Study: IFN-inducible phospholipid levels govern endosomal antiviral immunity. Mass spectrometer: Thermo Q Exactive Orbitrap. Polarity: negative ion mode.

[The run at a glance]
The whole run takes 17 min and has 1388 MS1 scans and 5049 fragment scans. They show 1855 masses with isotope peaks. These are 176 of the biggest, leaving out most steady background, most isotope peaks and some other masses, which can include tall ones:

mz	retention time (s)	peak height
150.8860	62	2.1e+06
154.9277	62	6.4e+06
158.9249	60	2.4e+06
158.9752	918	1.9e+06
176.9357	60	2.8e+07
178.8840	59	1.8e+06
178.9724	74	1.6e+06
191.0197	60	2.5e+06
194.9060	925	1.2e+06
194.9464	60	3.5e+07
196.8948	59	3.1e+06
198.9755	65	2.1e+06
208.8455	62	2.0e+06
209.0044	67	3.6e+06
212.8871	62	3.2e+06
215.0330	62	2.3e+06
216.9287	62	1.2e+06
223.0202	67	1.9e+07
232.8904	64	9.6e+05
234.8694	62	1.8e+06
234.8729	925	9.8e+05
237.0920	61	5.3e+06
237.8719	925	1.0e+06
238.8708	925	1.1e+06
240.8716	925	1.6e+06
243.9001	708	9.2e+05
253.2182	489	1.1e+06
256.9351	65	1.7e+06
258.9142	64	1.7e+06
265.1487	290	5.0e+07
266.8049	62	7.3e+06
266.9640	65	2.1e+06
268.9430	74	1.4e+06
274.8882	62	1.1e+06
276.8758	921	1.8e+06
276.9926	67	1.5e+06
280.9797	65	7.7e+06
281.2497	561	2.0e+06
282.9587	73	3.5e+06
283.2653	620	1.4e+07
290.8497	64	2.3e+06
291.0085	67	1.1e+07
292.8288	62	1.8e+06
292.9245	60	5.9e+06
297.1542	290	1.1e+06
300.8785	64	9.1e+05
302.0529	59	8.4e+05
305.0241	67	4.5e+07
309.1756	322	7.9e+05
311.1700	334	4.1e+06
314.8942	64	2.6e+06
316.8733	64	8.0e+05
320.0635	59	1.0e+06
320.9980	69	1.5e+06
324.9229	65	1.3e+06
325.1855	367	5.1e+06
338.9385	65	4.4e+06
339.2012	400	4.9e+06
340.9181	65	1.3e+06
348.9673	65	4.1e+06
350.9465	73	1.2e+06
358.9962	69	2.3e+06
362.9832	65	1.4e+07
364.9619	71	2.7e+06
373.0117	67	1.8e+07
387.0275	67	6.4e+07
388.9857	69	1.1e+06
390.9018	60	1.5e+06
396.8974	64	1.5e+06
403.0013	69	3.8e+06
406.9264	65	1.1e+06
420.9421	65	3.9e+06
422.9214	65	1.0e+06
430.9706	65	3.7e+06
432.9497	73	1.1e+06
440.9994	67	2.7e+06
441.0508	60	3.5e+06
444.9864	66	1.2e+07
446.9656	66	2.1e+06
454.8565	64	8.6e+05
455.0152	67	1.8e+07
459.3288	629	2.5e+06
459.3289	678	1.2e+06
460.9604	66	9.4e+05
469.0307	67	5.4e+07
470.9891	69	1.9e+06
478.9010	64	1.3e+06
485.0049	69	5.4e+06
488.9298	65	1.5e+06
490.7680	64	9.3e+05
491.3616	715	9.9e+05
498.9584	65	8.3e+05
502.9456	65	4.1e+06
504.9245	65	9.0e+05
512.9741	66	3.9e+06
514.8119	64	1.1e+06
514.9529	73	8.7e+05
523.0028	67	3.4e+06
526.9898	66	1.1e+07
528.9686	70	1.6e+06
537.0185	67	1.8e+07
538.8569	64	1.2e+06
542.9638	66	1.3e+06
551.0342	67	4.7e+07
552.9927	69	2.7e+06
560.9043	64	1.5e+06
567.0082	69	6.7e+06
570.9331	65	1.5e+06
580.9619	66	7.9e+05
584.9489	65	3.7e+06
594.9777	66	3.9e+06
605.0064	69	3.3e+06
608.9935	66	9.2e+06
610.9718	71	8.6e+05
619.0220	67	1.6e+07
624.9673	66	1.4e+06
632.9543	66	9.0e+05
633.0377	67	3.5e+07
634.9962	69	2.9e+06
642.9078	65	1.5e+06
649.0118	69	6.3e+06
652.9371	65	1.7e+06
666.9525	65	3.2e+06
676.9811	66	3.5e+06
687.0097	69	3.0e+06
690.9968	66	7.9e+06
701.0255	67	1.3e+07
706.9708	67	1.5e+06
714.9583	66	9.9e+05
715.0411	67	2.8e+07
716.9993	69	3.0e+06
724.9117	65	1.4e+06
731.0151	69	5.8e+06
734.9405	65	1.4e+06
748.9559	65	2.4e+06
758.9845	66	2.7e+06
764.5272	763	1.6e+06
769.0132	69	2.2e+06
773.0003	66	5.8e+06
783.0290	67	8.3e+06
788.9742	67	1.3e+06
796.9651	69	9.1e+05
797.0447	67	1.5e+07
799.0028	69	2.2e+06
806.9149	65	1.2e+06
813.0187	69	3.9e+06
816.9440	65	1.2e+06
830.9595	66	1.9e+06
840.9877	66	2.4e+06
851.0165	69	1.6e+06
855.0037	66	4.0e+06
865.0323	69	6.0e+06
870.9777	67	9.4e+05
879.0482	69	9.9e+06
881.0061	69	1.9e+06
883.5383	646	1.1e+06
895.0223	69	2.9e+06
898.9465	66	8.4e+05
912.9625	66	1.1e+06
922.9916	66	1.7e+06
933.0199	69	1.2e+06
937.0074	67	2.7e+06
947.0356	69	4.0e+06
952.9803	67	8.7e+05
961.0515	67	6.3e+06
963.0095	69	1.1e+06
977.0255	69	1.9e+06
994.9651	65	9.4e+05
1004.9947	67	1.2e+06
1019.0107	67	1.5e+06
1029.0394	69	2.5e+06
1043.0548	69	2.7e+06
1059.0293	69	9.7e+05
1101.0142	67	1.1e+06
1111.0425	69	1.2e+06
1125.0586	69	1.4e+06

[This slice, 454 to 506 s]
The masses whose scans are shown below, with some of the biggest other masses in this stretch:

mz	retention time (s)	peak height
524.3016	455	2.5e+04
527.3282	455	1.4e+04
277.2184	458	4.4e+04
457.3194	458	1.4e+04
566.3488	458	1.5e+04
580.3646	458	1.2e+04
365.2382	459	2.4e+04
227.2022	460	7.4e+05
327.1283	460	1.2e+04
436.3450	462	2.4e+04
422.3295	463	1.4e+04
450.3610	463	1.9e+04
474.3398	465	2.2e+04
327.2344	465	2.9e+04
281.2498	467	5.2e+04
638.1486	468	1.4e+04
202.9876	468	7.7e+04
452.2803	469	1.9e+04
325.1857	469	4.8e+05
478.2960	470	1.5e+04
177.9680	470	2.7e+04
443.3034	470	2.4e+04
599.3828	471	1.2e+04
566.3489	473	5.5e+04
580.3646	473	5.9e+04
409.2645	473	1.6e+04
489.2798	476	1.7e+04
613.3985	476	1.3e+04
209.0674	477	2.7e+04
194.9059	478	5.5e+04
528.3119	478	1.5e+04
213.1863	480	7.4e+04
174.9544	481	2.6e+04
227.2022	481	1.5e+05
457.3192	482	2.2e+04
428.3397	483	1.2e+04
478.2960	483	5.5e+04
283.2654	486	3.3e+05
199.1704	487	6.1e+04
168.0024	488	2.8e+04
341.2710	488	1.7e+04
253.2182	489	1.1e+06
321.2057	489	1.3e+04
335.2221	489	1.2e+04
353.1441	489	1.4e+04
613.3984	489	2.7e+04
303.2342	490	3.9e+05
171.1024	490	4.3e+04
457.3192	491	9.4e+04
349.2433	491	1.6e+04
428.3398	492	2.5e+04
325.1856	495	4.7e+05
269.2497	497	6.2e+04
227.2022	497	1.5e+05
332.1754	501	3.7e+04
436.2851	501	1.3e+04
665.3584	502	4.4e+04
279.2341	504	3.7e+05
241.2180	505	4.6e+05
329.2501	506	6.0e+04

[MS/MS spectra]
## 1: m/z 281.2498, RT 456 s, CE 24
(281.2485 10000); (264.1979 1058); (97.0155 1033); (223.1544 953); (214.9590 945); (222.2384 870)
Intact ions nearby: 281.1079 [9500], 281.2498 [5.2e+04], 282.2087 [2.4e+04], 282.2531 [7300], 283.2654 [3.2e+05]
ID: Best ion formula, uncertain: C18H33O2-.

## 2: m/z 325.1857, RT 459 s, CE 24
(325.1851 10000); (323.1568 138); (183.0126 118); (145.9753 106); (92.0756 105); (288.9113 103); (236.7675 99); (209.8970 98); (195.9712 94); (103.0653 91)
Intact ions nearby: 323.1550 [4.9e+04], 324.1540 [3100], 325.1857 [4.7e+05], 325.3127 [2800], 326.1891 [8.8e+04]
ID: Best ion formula, uncertain: C18H29O3S-. A better scan would help confirm this.

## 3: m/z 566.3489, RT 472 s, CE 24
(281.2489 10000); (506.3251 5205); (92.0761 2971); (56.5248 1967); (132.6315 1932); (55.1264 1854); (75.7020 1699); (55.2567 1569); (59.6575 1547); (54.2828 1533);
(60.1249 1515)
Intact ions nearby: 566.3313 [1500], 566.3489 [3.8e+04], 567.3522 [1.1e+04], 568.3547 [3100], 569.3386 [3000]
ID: Probably LPC 18:1, C26H52NO7P, as [M+HCOO]-.
Peak formulas, by exact mass: 281.2489 C18H33O2- | 506.3251 C25H49NO7P-

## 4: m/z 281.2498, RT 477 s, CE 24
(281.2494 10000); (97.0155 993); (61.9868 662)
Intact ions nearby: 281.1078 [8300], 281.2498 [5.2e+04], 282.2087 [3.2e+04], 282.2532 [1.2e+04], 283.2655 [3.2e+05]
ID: Best ion formula, uncertain: C18H33O2-. A better scan would help confirm this.

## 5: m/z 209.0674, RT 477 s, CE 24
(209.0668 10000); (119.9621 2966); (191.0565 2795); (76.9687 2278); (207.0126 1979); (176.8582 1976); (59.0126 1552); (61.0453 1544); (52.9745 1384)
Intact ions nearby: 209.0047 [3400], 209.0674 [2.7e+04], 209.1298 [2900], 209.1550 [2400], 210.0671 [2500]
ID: Reads as inorganic or metal-containing ion. A better scan would help confirm this.

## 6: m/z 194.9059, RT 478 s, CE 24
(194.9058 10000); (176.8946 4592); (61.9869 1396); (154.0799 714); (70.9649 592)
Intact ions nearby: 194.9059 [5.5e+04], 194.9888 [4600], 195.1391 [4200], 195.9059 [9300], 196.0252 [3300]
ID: Reads as inorganic or metal-containing ion.

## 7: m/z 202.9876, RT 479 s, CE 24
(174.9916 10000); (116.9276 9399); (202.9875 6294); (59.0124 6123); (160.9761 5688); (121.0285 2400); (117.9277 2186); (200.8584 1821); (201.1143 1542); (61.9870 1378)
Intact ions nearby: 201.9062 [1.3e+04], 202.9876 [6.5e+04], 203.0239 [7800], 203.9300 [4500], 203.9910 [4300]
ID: Neutral losses: CO to 174.9916, C2H2O to 160.9761.

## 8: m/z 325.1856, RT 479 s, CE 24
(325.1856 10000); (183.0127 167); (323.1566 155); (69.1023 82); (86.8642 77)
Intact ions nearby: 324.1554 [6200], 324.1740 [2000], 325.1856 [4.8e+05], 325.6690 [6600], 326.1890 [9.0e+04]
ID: Best ion formula, uncertain: C18H29O3S-. A better scan would help confirm this.

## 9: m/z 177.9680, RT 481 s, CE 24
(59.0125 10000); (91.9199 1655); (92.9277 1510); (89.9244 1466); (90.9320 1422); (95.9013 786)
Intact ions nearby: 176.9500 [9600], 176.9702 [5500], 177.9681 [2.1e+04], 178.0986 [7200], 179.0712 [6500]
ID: Reads as inorganic or metal-containing ion.

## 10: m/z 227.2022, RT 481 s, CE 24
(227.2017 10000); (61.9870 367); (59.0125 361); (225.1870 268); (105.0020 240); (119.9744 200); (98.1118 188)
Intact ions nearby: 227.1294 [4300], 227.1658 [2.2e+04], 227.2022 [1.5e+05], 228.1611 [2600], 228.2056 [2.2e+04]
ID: Best ion formula, uncertain: C14H27O2-. A better scan would help confirm this.

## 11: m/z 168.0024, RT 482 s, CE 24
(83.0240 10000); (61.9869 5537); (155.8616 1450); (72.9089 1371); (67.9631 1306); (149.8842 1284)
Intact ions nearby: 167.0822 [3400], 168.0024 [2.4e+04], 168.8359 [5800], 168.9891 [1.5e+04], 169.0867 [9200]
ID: Reads as inorganic or metal-containing ion.

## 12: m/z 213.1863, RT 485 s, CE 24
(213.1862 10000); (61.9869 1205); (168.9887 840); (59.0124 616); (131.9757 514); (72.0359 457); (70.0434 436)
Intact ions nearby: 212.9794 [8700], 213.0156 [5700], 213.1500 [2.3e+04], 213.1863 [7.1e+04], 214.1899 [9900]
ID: Best ion formula, uncertain: C13H25O2-.

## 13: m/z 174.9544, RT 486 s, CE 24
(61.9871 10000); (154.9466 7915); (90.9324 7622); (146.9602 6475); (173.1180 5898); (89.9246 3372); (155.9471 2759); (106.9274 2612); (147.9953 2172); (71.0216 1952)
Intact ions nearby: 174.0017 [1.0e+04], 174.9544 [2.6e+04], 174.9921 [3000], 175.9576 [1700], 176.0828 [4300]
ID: Reads as inorganic or metal-containing ion.

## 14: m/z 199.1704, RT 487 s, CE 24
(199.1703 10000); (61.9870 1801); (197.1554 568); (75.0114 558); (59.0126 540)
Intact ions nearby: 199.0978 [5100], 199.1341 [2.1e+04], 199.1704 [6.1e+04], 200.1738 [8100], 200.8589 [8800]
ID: Best ion formula, uncertain: C12H23O2-.

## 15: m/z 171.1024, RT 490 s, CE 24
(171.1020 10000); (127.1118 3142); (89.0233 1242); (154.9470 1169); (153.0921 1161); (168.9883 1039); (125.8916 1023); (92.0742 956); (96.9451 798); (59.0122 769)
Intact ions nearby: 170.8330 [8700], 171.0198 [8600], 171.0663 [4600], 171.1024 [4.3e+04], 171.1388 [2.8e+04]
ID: Neutral losses: H2O to 153.0921, CO2 to 127.1118. The spectrum may be mixed.

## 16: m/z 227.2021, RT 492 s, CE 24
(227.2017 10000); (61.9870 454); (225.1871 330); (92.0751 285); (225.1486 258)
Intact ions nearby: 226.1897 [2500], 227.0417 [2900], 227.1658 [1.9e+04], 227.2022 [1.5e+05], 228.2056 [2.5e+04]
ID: The ion is C14H27O2-. A better scan would help confirm this.

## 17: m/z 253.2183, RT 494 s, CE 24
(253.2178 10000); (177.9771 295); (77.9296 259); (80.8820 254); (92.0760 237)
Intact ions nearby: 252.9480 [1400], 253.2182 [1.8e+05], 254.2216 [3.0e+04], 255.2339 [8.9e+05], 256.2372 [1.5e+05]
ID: Best ion formula, uncertain: C16H29O2-.

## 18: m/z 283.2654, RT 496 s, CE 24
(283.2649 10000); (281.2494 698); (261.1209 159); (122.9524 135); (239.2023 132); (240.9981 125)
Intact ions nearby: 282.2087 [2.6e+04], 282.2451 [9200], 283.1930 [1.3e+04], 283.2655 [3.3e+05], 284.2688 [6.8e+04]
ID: Likely formula C18H36O2 ([M-H]-, ion C18H35O2-).

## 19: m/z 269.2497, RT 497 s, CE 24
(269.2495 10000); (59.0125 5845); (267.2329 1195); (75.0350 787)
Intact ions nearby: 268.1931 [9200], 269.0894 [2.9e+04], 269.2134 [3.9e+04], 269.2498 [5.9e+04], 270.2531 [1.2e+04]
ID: The ion is C17H33O2-. The spectrum may be mixed.

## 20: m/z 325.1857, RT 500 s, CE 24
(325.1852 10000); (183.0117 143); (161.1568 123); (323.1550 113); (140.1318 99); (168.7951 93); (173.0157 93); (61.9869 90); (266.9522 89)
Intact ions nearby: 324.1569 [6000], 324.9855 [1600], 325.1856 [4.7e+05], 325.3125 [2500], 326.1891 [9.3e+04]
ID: Best ion formula, uncertain: C18H29O3S-. A better scan would help confirm this.

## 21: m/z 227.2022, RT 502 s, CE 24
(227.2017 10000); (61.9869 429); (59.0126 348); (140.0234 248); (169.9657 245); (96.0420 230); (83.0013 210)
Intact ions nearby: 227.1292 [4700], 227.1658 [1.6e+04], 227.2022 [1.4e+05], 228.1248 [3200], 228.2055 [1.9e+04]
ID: The ion is C14H27O2-. A better scan would help confirm this.

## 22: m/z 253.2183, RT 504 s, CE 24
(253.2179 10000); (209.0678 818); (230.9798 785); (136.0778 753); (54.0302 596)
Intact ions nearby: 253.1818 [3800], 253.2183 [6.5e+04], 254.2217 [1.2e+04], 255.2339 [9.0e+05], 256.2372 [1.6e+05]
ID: Best ion formula, uncertain: C16H29O2-.

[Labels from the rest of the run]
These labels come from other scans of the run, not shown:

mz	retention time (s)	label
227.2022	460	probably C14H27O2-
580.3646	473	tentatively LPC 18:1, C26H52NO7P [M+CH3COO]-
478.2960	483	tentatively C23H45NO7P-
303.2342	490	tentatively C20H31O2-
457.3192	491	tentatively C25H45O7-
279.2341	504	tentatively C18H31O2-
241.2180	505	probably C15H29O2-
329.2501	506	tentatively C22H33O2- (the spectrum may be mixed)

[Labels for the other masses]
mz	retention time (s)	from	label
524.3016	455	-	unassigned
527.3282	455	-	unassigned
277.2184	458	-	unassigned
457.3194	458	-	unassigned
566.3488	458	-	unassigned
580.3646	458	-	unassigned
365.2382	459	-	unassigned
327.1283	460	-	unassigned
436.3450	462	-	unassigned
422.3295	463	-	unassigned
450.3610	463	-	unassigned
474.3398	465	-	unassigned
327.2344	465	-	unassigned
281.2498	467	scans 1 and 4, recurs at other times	tentatively C18H33O2- (perhaps background, or a peak's tail)
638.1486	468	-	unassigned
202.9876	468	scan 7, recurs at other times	unassigned (perhaps background, or a peak's tail)
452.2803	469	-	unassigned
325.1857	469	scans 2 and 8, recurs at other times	tentatively C18H29O3S- (perhaps background, or a peak's tail)
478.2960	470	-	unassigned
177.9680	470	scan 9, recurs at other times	probably an inorganic or metal-containing ion (perhaps background, or a peak's tail)
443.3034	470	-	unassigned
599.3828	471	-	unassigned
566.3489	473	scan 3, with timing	probably [M+HCOO]- of the molecule that gives 580.3646 (tentatively LPC 18:1)
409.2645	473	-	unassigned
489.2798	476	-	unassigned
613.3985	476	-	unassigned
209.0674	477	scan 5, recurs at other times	probably an inorganic or metal-containing ion (perhaps background, or a peak's tail)
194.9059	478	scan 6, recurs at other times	probably an inorganic or metal-containing ion (perhaps background, or a peak's tail)
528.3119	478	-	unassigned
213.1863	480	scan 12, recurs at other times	tentatively C13H25O2- (perhaps background, or a peak's tail)
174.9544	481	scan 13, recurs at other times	probably an inorganic or metal-containing ion (perhaps background, or a peak's tail)
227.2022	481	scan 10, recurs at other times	tentatively C14H27O2- (perhaps background, or a peak's tail)
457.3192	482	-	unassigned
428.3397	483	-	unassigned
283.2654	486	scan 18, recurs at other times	probably C18H36O2 [M-H]- (perhaps background, or a peak's tail)
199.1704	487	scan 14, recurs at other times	tentatively C12H23O2- (perhaps background, or a peak's tail)
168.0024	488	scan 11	probably an inorganic or metal-containing ion
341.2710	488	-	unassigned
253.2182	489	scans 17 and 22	tentatively C16H29O2-, which with 321.2057 and 335.2221 fits [M-H]- of C16H30O2
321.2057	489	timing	probably [M-H+HCOONa]- of the molecule that gives 253.2182 (tentatively C16H30O2)
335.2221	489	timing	probably [M-H+CH3COONa]- of the molecule that gives 253.2182 (tentatively C16H30O2)
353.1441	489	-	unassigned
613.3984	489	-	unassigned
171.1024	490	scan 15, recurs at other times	unassigned (perhaps background, or a peak's tail)
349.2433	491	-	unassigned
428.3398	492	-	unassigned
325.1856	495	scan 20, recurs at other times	tentatively C18H29O3S- (perhaps background, or a peak's tail)
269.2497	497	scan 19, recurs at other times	probably C17H33O2- (the spectrum may be mixed) (perhaps background, or a peak's tail)
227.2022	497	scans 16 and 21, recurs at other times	probably C14H27O2- (perhaps background, or a peak's tail)
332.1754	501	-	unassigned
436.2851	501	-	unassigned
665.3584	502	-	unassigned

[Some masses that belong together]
- At 473 s, 2 masses probably come from one molecule, tentatively LPC 18:1 (C26H52NO7P): 580.3646 [M+CH3COO]- and 566.3489 [M+HCOO]-.
- At 489 s, 3 masses probably come from one molecule, C16H30O2: 253.2182 [M-H]-, 321.2057 [M-H+HCOONa]- and 335.2221 [M-H+CH3COONa]-.